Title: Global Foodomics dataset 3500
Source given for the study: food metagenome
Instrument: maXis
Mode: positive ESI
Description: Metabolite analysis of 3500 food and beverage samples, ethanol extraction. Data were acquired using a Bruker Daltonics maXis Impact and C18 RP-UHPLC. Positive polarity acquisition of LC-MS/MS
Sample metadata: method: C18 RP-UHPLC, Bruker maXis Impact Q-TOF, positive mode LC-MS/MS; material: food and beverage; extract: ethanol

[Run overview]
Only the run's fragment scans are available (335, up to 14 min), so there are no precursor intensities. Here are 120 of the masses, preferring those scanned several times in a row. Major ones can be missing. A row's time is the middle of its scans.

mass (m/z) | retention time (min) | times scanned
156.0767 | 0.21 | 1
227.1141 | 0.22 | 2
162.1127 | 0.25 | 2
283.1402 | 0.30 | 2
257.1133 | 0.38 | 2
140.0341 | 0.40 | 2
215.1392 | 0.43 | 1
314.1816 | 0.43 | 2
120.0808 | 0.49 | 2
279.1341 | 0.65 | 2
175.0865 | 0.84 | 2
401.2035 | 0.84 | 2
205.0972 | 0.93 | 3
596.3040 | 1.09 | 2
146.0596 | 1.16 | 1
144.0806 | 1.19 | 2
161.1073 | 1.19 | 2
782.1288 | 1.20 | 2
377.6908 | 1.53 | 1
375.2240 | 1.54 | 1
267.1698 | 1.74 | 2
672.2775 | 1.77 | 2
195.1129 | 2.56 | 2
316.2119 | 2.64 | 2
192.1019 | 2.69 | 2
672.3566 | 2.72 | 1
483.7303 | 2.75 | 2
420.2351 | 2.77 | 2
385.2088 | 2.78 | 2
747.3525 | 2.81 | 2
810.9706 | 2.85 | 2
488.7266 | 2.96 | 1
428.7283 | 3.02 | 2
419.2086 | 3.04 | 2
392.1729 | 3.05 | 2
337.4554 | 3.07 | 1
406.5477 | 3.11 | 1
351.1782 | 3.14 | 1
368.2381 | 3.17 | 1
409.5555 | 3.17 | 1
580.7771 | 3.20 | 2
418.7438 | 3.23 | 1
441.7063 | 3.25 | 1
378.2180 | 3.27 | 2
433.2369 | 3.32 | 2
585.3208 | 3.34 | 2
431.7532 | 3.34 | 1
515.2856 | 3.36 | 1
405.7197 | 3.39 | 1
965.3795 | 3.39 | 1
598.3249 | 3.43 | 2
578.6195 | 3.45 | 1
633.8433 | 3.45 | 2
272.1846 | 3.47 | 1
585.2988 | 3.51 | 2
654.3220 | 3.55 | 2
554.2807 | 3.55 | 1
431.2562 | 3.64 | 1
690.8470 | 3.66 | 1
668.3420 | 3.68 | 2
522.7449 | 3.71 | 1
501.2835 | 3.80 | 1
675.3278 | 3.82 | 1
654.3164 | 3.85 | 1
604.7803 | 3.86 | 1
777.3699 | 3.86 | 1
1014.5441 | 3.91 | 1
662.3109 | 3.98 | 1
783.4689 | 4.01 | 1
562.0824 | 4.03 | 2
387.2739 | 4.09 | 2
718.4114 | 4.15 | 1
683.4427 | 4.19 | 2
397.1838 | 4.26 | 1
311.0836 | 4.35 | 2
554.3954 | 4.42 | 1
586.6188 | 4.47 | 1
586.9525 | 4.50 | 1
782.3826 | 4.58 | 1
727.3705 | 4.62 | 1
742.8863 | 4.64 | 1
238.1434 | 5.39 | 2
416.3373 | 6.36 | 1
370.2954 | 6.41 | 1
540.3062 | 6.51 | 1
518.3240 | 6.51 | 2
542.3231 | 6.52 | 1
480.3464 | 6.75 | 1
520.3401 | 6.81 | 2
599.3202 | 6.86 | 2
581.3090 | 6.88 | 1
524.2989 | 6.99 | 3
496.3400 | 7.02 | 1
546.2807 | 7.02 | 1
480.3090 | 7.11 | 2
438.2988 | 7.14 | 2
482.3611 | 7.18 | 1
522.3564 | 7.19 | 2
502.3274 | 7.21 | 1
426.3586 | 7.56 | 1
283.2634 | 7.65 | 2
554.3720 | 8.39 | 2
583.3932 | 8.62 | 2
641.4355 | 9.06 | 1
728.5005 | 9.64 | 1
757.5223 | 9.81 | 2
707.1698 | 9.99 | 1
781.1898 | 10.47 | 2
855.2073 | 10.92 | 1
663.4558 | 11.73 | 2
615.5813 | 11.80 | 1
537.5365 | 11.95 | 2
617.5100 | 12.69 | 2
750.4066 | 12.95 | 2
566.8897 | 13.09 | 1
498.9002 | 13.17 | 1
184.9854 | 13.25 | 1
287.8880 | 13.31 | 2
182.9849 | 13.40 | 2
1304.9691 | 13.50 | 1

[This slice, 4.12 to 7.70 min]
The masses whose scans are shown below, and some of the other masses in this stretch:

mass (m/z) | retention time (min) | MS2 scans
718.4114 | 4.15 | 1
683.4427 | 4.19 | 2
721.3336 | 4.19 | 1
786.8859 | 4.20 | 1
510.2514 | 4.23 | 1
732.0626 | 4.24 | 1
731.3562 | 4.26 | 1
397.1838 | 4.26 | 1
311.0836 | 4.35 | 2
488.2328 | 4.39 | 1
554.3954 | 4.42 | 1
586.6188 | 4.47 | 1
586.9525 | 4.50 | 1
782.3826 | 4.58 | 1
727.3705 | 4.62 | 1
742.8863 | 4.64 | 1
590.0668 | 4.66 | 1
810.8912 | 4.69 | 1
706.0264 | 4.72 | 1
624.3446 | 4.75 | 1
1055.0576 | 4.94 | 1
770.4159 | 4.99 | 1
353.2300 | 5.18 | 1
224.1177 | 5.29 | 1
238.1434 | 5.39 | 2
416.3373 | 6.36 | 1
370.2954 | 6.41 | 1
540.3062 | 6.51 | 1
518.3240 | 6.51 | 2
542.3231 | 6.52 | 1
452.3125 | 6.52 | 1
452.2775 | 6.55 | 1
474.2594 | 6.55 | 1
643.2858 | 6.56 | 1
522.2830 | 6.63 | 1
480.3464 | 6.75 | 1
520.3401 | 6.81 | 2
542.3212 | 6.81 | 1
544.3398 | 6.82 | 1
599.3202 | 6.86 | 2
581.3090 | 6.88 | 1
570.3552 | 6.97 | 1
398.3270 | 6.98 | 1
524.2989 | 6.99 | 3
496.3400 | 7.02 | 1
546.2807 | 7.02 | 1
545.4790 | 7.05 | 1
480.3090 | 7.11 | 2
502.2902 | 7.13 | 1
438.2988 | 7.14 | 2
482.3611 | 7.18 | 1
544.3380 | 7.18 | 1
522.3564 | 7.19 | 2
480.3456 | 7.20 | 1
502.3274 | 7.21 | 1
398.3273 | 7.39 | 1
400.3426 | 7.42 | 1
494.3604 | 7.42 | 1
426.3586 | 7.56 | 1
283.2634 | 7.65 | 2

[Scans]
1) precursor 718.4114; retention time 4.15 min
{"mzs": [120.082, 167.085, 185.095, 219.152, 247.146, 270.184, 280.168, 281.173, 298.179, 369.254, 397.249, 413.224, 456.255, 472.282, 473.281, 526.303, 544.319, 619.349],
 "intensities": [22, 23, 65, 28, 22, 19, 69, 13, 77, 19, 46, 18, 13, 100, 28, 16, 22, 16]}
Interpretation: Likely formula C35H55N7O9 ([M+H]+, ion C35H56N7O9+). Confidence 0.93. Likely class: Polypeptides.
Assigned peaks:
120.082 C8H10N+
167.085 C13H11+
185.095 C11H11N3+•
247.146 C14H19N2O2+
369.254 C23H33N2O2+
397.249 C24H33N2O3+
413.224 C15H33N4O9+
472.282 C26H38N3O5+
544.319 C33H42N3O4+
Chance of each structure for C35H55N7O9 [M+H]+:
CC(C)CC(NC(=O)C(CO)NC(=O)C1CCCN1C(=O)C(Cc1ccccc1)NC(=O)C(N)C(C)C)C(=O)NC(C(=O)NCC(=O)O)C(C)C (in silico): 0.14
none of these: 0.86

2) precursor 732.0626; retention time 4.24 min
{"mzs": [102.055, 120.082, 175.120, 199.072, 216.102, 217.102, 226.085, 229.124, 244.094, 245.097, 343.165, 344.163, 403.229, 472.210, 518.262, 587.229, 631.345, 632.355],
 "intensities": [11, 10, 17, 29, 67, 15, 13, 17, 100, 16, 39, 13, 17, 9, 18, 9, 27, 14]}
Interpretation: Fragments with one fitting formula: 120.082 C8H10N+, 102.055 C4H8NO2+.

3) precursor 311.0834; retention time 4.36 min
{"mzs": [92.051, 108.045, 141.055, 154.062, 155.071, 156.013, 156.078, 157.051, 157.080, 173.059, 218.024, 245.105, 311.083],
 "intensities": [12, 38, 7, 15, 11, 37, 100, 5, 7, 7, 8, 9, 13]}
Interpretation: Likely Sulfadimethoxine, COc1cc(NS(=O)(=O)c2ccc(N)cc2)nc(OC)n1 (C12H14N4O4S, [M+H]+). Confidence 0.79. Likely class: Benzene and substituted derivatives.
Assigned peaks:
108.045 C6H6NO+
141.055 C7H9O3+
154.062 C6H8N3O2+ (*Nc1cc(OC)nc(OC)n1)
155.071 C8H11O3+
156.078 C6H10N3O2+ (*Nc1cc(OC)nc(OC)n1)
218.024 C6H8N3O4S+ (*S(=O)(=O)Nc1cc(OC)nc(OC)n1)
245.105 C12H13N4O2+
311.083 precursor
Chance of each structure for C12H14N4O4S [M+H]+:
Sulfadimethoxine, COc1cc(NS(=O)(=O)c2ccc(N)cc2)nc(OC)n1: 0.79
sulphamoprine, COc1cc(OC)nc(NS(=O)(=O)c2ccc(N)cc2)n1: 0.09
Sulfadoxine, COc1ncnc(NS(=O)(=O)c2ccc(N)cc2)c1OC: 0.05
none of these: 0.07

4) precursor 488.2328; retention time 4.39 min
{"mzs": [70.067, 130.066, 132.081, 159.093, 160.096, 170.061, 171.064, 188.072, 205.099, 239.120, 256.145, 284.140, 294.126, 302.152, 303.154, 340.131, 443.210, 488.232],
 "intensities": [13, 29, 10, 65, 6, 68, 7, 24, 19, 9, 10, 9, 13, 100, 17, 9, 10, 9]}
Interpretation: [M+H]+ of C27H29N5O4; probably NC(Cc1c[nH]c2ccccc12)C(=O)N1CCCC1C(=O)NC(Cc1c[nH]c2ccccc12)C(=O)O or a near isomer. Confidence 0.74.
Assigned peaks:
130.066 C9H8N+
132.081 C9H10N+
159.093 C10H11N2+
170.061 C11H8NO+
188.072 C11H10NO2+
256.145 C15H18N3O+
284.140 C16H18N3O2+
340.131 C18H18N3O4+
443.210 C26H27N4O3+
488.232 precursor

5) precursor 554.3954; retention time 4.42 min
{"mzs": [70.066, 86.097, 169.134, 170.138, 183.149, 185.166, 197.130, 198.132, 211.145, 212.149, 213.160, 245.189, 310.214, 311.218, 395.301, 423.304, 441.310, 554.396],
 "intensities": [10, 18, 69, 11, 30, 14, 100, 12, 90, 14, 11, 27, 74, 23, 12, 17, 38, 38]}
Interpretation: Likely formula C28H51N5O6 ([M+H]+, ion C28H52N5O6+). Confidence 0.99.
Assigned peaks:
86.097 C5H12N+
169.134 C9H17N2O+
183.149 C10H19N2O+
185.166 C10H21N2O+
197.130 C10H17N2O2+
211.145 C11H19N2O2+
213.160 C11H21N2O2+
245.189 C15H23N3+•
310.214 C16H28N3O3+
395.301 C21H39N4O3+
554.396 precursor

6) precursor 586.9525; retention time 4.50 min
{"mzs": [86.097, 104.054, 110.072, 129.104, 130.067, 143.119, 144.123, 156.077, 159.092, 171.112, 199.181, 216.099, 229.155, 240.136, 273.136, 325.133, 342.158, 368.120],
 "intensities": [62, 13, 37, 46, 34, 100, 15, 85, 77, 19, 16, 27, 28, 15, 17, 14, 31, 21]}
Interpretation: Fragments with one fitting formula: 159.092 C10H11N2+, 86.097 C5H12N+. Often a marker: 159.092 (tryptophan immonium), 86.097 (leucine or isoleucine immonium); isomers are possible.

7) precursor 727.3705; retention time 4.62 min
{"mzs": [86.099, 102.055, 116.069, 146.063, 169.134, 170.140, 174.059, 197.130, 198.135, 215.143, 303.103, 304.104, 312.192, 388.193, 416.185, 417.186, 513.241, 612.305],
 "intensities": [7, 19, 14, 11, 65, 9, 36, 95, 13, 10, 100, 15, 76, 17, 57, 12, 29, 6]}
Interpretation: Fragments with one fitting formula: 169.134 C9H17N2O+, 102.055 C4H8NO2+.

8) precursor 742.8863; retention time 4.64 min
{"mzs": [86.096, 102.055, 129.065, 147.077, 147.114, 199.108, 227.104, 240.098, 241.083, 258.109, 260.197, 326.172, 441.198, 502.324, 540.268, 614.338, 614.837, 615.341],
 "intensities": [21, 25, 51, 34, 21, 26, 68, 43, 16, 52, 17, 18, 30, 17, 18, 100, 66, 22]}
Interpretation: Fragments with one fitting formula: 129.065 C5H9N2O2+, 102.055 C4H8NO2+, 86.096 C5H12N+. Often a marker: 86.096 (leucine or isoleucine immonium); isomers are possible.

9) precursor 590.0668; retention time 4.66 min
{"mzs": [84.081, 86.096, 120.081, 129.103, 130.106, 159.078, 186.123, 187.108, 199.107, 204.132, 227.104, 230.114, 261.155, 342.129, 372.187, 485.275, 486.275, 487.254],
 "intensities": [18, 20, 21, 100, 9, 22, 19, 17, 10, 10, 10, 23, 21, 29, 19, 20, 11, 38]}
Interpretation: Fragments with one fitting formula: 120.081 C8H10N+, 86.096 C5H12N+, 84.081 C5H10N+. Often a marker: 120.081 (phenylalanine immonium), 86.096 (leucine or isoleucine immonium), 84.081 (lysine or pipecolate immonium); isomers are possible.

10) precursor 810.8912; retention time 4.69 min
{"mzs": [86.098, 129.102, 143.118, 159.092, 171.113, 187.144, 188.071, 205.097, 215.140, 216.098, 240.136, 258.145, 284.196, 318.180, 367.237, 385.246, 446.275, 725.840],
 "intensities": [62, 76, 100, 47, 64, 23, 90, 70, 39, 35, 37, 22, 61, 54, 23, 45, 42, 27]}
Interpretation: Fragments with one fitting formula: 159.092 C10H11N2+, 143.118 C7H15N2O+. Often a marker: 159.092 (tryptophan immonium); isomers are possible.

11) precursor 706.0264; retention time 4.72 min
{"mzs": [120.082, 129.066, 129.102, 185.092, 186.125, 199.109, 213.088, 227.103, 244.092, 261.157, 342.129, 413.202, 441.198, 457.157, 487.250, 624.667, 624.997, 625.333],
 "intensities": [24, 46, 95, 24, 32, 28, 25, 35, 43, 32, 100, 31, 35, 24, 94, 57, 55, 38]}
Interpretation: Fragments with one fitting formula: 129.066 C5H9N2O2+, 120.082 C8H10N+. Often a marker: 120.082 (phenylalanine immonium); isomers are possible.

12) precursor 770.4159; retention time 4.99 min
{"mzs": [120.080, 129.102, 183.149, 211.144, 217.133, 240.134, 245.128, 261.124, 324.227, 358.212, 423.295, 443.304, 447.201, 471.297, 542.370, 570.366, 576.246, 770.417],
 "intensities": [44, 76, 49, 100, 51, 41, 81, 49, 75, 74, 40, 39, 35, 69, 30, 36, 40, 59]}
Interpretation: Fragments with one fitting formula: 120.080 C8H10N+. Often a marker: 120.080 (phenylalanine immonium); isomers are possible.

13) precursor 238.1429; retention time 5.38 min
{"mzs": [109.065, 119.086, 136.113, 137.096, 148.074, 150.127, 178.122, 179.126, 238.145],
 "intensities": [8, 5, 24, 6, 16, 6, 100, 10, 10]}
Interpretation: Likely formula C13H19NO3 ([M+H]+, ion C13H20NO3+). Confidence 0.85.
Assigned peaks:
109.065 C7H9O+
119.086 C9H11+
136.113 C9H14N+
137.096 C9H13O+
150.127 C10H16N+
178.122 C11H16NO+
238.145 precursor

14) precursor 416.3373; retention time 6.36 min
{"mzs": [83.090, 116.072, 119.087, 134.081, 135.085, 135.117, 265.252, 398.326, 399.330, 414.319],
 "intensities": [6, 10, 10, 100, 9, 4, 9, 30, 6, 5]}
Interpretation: The ion is C23H46NO5+. Confidence 0.95.
Assigned peaks:
134.081 C5H12NO3+
135.117 C10H15+
265.252 C18H33O+
398.326 C23H44NO4+

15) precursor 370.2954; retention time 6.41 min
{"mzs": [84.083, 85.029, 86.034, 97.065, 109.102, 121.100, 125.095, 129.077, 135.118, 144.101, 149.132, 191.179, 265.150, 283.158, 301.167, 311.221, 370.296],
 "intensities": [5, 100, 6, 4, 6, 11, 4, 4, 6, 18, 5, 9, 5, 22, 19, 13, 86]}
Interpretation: Level 3: CAR 14:1 | C21H39NO4 | [M+H]+. The chain is known only by its carbons and double bonds.
Assigned peaks:
85.029 C4H5O2+
97.065 C6H9O+
109.102 C8H13+
121.100 C9H13+
144.101 C7H14NO2+
149.132 C11H17+
191.179 C14H23+
311.221 C18H31O4+
370.296 precursor

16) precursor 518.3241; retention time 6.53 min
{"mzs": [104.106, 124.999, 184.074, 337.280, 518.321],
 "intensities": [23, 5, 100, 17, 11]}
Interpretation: Probably LPC 18:3, C26H48NO7P, as [M+H]+. Confidence 0.77.
Assigned peaks:
104.106 C5H14NO+
124.999 C2H6O4P+
184.074 C5H15NO4P+
518.321 precursor

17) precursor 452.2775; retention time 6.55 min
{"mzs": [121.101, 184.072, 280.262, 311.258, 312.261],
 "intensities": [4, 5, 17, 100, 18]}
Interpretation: LPE 16:1, C21H42NO7P, [M+H]+; lysophosphatidylethanolamine by its class-specific fragments. The chain is known only by its carbons and double bonds.
Assigned peaks:
121.101 C9H13+
280.262 C18H34NO+
311.258 C19H35O3+

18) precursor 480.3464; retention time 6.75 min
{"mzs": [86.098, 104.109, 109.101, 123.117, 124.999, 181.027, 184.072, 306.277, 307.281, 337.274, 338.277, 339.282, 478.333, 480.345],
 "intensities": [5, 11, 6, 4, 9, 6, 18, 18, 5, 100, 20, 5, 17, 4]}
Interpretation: The ion is C24H51NO6P+. Confidence 1.00. Likely class: Glycerophospholipids.
Assigned peaks:
109.101 C8H13+
123.117 C9H15+
124.999 C2H6O4P+
181.027 C5H10O5P+
337.274 C21H37O3+
480.345 precursor

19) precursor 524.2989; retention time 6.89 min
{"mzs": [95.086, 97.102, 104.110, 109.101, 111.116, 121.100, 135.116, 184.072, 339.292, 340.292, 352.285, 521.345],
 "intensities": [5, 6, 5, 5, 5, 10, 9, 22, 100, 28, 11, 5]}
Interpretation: The ion is C24H47NO9P+. This scan alone may not settle the call.

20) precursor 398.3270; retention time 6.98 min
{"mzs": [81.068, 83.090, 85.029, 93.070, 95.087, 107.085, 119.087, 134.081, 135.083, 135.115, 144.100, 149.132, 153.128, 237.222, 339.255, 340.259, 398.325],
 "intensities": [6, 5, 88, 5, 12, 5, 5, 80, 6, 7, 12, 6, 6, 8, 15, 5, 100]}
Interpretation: The ion is C23H44NO4+. Confidence 0.99. Likely class: Fatty Acyls.
Assigned peaks:
85.029 C4H5O2+
93.070 C7H9+
107.085 C8H11+
119.087 C9H11+
134.081 C5H12NO3+
149.132 C11H17+
153.128 C10H17O+
237.222 C16H29O+
339.255 C20H35O4+
398.325 precursor

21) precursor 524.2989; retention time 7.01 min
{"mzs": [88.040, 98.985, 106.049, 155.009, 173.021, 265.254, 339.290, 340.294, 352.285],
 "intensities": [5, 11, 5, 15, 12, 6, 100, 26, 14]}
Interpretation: [M+H]+ of C24H46NO9P. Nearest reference: LPS 18:1; the fit is partial. Double-bond position and branching are not determined. Belongs to lysophosphatidylserine.
Assigned peaks:
88.040 C3H6NO2+
173.021 C3H10O6P+
265.254 C18H33O+
339.290 C21H39O3+
352.285 C21H38NO3+

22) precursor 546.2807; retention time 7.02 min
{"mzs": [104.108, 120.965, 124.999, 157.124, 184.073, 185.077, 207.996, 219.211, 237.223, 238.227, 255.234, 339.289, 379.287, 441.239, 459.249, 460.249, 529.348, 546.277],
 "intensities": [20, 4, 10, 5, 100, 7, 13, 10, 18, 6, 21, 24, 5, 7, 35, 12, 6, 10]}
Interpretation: Comes out with scan 21, and together they fit one molecule, C24H46NO9P, as [M+H]+ there and [M+Na]+ here. The ion is then C24H46NNaO9P+.
Assigned peaks:
104.108 C5H14NO+
219.211 C16H27+
237.223 C16H29O+
379.287 C23H39O4+
460.249 C22H39NO7P+
546.277 precursor

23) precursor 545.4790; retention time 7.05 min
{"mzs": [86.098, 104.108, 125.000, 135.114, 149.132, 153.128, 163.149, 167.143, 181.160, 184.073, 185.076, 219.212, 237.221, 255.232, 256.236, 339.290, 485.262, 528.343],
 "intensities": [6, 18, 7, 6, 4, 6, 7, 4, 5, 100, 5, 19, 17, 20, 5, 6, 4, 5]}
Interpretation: Fragments with one fitting formula: 163.149 C12H19+, 153.128 C10H17O+, 104.108 C5H14NO+. Often a marker: 104.108 (choline); isomers are possible.

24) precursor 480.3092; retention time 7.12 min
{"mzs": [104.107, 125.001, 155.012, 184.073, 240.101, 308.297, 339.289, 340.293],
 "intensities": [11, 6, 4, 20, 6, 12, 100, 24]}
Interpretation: The ion is C23H47NO7P+. Confidence 1.00. Likely class: Glycerophospholipids.
Assigned peaks:
104.107 C5H14NO+
125.001 C2H6O4P+
184.073 C5H15NO4P+
240.101 C8H19NO5P+
308.297 C20H38NO+
339.289 C21H39O3+

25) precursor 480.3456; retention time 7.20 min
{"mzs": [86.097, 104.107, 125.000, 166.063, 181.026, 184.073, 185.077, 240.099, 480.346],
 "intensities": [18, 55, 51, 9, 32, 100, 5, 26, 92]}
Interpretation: The ion is C24H51NO6P+. Confidence 1.00. Likely class: Glycerophospholipids.
Assigned peaks:
86.097 C5H12N+
104.107 C5H14NO+
125.000 C2H6O4P+
166.063 C5H13NO3P+
181.026 C5H10O5P+
184.073 C5H15NO4P+
240.099 C8H19NO5P+
480.346 precursor

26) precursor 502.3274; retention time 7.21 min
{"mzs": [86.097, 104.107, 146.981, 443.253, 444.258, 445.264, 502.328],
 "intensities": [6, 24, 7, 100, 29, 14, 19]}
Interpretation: C24H50NO6P, [M+Na]+: LPC O-16:1 or an isomer (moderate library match).
Assigned peaks:
86.097 C5H12N+
104.107 C5H14NO+
443.253 C21H41NaO6P+
502.328 precursor

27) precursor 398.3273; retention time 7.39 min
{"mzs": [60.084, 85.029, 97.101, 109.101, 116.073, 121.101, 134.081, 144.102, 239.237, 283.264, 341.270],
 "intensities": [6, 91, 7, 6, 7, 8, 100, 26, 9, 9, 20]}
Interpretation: The ion is C23H44NO4+. Confidence 0.99. Likely class: Fatty Acyls.
Assigned peaks:
85.029 C4H5O2+
97.101 C7H13+
109.101 C8H13+
121.101 C9H13+
134.081 C5H12NO3+
144.102 C7H14NO2+
239.237 C16H31O+
283.264 C18H35O2+
341.270 C20H37O4+

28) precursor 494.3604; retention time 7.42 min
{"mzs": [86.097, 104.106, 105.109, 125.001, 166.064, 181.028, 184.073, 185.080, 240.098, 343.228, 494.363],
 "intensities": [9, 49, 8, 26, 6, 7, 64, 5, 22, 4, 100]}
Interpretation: Likely formula C25H52NO6P ([M+H]+, ion C25H53NO6P+). Confidence 0.99.
Assigned peaks:
86.097 C5H12N+
104.106 C5H14NO+
166.064 C5H13NO3P+
184.073 C5H15NO4P+
494.363 precursor

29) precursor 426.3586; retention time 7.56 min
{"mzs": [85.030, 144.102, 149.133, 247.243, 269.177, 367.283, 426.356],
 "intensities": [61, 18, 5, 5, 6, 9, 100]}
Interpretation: The ion is C25H48NO4+.

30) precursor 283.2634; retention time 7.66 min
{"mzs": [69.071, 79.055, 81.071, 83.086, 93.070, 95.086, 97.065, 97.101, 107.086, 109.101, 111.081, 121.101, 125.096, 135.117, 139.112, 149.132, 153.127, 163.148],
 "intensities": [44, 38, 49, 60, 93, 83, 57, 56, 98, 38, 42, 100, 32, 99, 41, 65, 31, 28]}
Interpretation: The ion is C18H35O2+. Confidence 1.00. Likely class: Fatty Acyls.
Assigned peaks:
79.055 C6H7+
81.071 C6H9+
83.086 C6H11+
93.070 C7H9+
95.086 C7H11+
97.065 C6H9O+
97.101 C7H13+
107.086 C8H11+
109.101 C8H13+
111.081 C7H11O+
121.101 C9H13+
125.096 C8H13O+
135.117 C10H15+
139.112 C9H15O+
149.132 C11H17+
153.127 C10H17O+

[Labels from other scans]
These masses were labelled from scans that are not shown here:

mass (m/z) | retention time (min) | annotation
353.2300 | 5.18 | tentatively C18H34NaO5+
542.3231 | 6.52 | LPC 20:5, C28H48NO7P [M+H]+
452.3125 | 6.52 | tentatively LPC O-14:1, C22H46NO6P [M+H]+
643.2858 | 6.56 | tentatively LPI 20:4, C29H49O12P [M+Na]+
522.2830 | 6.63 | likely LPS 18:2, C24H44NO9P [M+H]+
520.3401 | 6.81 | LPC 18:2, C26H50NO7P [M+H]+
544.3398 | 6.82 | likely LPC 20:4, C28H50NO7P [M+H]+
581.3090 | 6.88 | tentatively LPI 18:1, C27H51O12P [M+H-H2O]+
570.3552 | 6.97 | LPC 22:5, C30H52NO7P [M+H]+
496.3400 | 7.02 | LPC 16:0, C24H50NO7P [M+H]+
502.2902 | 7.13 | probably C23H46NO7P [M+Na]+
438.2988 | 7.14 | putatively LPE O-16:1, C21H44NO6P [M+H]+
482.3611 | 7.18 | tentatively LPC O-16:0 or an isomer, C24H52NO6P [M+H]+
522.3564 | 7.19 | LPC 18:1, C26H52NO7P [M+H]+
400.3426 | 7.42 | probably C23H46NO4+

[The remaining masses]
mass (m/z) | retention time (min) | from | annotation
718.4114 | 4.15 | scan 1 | probably C35H55N7O9 [M+H]+
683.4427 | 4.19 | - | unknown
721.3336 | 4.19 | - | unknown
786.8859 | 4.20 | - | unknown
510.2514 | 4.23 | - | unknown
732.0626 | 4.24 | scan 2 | unknown
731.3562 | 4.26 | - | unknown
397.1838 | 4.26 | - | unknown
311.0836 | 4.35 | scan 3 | likely Sulfadimethoxine, C12H14N4O4S [M+H]+, often an added standard
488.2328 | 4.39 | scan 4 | likely NC(Cc1c[nH]c2ccccc12)C(=O)N1CCCC1C(=O)NC(Cc1c[nH]c2ccccc12)C(=O)O or an isomer, C27H29N5O4 [M+H]+
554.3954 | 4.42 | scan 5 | probably C28H51N5O6 [M+H]+
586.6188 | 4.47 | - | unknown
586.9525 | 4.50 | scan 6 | unknown
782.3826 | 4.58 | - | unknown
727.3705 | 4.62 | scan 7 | unknown
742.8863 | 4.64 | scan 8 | unknown
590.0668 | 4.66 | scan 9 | unknown
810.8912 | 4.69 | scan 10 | unknown
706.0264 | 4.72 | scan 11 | unknown
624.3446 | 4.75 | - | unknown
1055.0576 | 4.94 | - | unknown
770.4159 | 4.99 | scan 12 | unknown
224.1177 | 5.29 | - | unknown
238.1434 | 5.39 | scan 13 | probably C13H19NO3 [M+H]+
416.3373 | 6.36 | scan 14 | C23H46NO5+
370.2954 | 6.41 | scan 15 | CAR 14:1, C21H39NO4 [M+H]+
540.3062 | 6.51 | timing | probably [M+Na]+ of the molecule that gives 518.3240 (likely LPC 18:3)
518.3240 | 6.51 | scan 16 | likely LPC 18:3, C26H48NO7P [M+H]+
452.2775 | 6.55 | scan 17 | LPE 16:1, C21H42NO7P [M+H]+
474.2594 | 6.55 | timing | probably [M+Na]+ of the molecule that gives 452.2775 (LPE 16:1)
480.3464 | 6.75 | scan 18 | C24H51NO6P+
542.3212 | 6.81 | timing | probably [M+Na]+ of the molecule that gives 520.3401 (LPC 18:2)
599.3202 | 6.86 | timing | probably [M+H]+ of the molecule that gives 581.3090 (tentatively LPI 18:1)
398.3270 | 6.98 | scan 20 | C23H44NO4+
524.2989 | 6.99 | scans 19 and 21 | tentatively LPS 18:1 or an isomer, C24H46NO9P [M+H]+
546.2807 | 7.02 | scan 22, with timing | probably [M+Na]+ of the molecule that gives 524.2989 (tentatively LPS 18:1 or an isomer)
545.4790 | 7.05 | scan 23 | unknown
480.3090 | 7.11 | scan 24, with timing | probably [M+H]+ of the molecule that gives 502.2902 (C23H46NO7P)
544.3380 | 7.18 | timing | probably [M+Na]+ of the molecule that gives 522.3564 (LPC 18:1)
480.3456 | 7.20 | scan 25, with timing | probably [M+H]+ of the molecule that gives 502.3274 (tentatively LPC O-16:1 or an isomer)
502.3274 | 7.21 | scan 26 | tentatively LPC O-16:1 or an isomer, C24H50NO6P [M+Na]+
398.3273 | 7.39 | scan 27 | C23H44NO4+
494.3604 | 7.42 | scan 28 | probably C25H52NO6P [M+H]+
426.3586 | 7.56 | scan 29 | probably C25H48NO4+
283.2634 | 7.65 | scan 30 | C18H35O2+

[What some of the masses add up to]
- At 6.51 min, 2 masses probably come from one molecule, likely LPC 18:3 (C26H48NO7P): 518.3240 [M+H]+ and 540.3062 [M+Na]+.
- At 6.55 min, 2 masses probably come from one molecule, LPE 16:1 (C21H42NO7P): 452.2775 [M+H]+ and 474.2594 [M+Na]+.
- At 6.81 min, 2 masses probably come from one molecule, LPC 18:2 (C26H50NO7P): 520.3401 [M+H]+ and 542.3212 [M+Na]+.
- At 6.88 min, 2 masses probably come from one molecule, tentatively LPI 18:1 (C27H51O12P): 581.3090 [M+H-H2O]+ and 599.3202 [M+H]+.
- At 6.99 min, 2 masses probably come from one molecule, tentatively LPS 18:1 or an isomer (C24H46NO9P): 524.2989 [M+H]+ and 546.2807 [M+Na]+.
- At 7.13 min, 2 masses probably come from one molecule, C23H46NO7P: 502.2902 [M+Na]+ and 480.3090 [M+H]+.
- At 7.19 min, 2 masses probably come from one molecule, LPC 18:1 (C26H52NO7P): 522.3564 [M+H]+ and 544.3380 [M+Na]+.
- At 7.21 min, 2 masses probably come from one molecule, tentatively LPC O-16:1 or an isomer (C24H50NO6P): 502.3274 [M+Na]+ and 480.3456 [M+H]+.